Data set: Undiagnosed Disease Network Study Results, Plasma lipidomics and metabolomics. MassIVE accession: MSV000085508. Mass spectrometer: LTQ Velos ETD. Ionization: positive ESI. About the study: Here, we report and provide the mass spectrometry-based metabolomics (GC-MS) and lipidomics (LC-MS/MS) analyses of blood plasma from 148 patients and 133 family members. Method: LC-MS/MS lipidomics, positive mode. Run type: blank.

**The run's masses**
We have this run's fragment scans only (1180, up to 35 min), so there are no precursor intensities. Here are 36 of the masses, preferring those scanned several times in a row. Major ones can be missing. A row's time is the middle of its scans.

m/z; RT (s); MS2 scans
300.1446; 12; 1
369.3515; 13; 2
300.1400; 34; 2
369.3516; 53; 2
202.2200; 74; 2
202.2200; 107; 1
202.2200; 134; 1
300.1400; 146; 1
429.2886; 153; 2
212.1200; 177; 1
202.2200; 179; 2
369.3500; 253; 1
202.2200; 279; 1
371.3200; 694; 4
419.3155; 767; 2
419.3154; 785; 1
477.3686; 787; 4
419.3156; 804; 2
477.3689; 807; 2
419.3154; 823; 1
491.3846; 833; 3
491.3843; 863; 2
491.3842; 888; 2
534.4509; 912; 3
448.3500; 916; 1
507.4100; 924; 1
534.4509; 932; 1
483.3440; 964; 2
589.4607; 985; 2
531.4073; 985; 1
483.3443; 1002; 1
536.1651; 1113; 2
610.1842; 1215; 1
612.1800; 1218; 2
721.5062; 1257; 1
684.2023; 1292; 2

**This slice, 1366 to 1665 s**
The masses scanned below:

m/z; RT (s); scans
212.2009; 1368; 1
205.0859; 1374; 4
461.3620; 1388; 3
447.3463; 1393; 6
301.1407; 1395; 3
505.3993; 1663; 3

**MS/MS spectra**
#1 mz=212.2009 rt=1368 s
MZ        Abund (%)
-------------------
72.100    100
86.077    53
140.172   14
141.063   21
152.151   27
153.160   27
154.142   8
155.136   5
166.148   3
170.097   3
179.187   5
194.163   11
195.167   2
Ion formula probably C13H26NO+. A better scan would help confirm this. Much of the strong signal is not assigned to this ion.

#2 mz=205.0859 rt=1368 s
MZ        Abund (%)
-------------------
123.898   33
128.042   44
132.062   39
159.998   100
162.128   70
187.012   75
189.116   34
Ion formula probably C12H13O3+. A better scan would help confirm this.

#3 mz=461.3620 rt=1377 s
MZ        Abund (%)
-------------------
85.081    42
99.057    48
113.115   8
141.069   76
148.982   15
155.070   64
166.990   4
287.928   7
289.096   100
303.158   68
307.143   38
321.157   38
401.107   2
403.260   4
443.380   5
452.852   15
The ion is C29H49O4+. A better scan would help confirm this. Much of the strong signal is not assigned to this ion.

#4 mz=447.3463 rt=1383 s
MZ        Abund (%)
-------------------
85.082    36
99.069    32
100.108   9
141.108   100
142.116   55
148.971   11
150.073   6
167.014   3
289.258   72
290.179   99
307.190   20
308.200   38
Ion formula probably C28H47O4+. Much of the strong signal is not assigned to this ion.

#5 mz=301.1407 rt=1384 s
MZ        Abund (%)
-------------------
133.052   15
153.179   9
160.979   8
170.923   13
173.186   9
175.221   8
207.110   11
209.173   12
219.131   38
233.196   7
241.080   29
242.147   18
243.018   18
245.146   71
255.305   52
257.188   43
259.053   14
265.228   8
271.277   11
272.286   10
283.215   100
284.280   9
The ion is C16H22NaO4+. This ion alone may not settle the call.

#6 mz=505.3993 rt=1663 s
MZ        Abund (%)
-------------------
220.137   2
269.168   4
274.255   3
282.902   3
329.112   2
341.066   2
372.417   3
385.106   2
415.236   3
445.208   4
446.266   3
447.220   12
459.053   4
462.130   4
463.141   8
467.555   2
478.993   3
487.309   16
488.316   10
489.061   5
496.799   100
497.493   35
Ion formula probably C30H53N2O4+. A better scan would help confirm this. Much of the strong signal is not assigned to this ion.

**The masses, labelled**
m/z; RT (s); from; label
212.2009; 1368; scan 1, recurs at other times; tentatively C13H26NO+ (the spectrum may be mixed) (perhaps background, or a peak's tail)
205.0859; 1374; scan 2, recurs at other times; tentatively C12H13O3+ (perhaps background, or a peak's tail)
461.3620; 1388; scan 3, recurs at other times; probably C29H49O4+ (the spectrum may be mixed) (perhaps background, or a peak's tail)
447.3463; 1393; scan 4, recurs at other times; tentatively C28H47O4+ (the spectrum may be mixed) (perhaps background, or a peak's tail)
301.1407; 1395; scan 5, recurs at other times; probably C16H22NaO4+ (perhaps background, or a peak's tail)
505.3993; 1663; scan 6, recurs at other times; tentatively C30H53N2O4+ (the spectrum may be mixed) (perhaps background, or a peak's tail)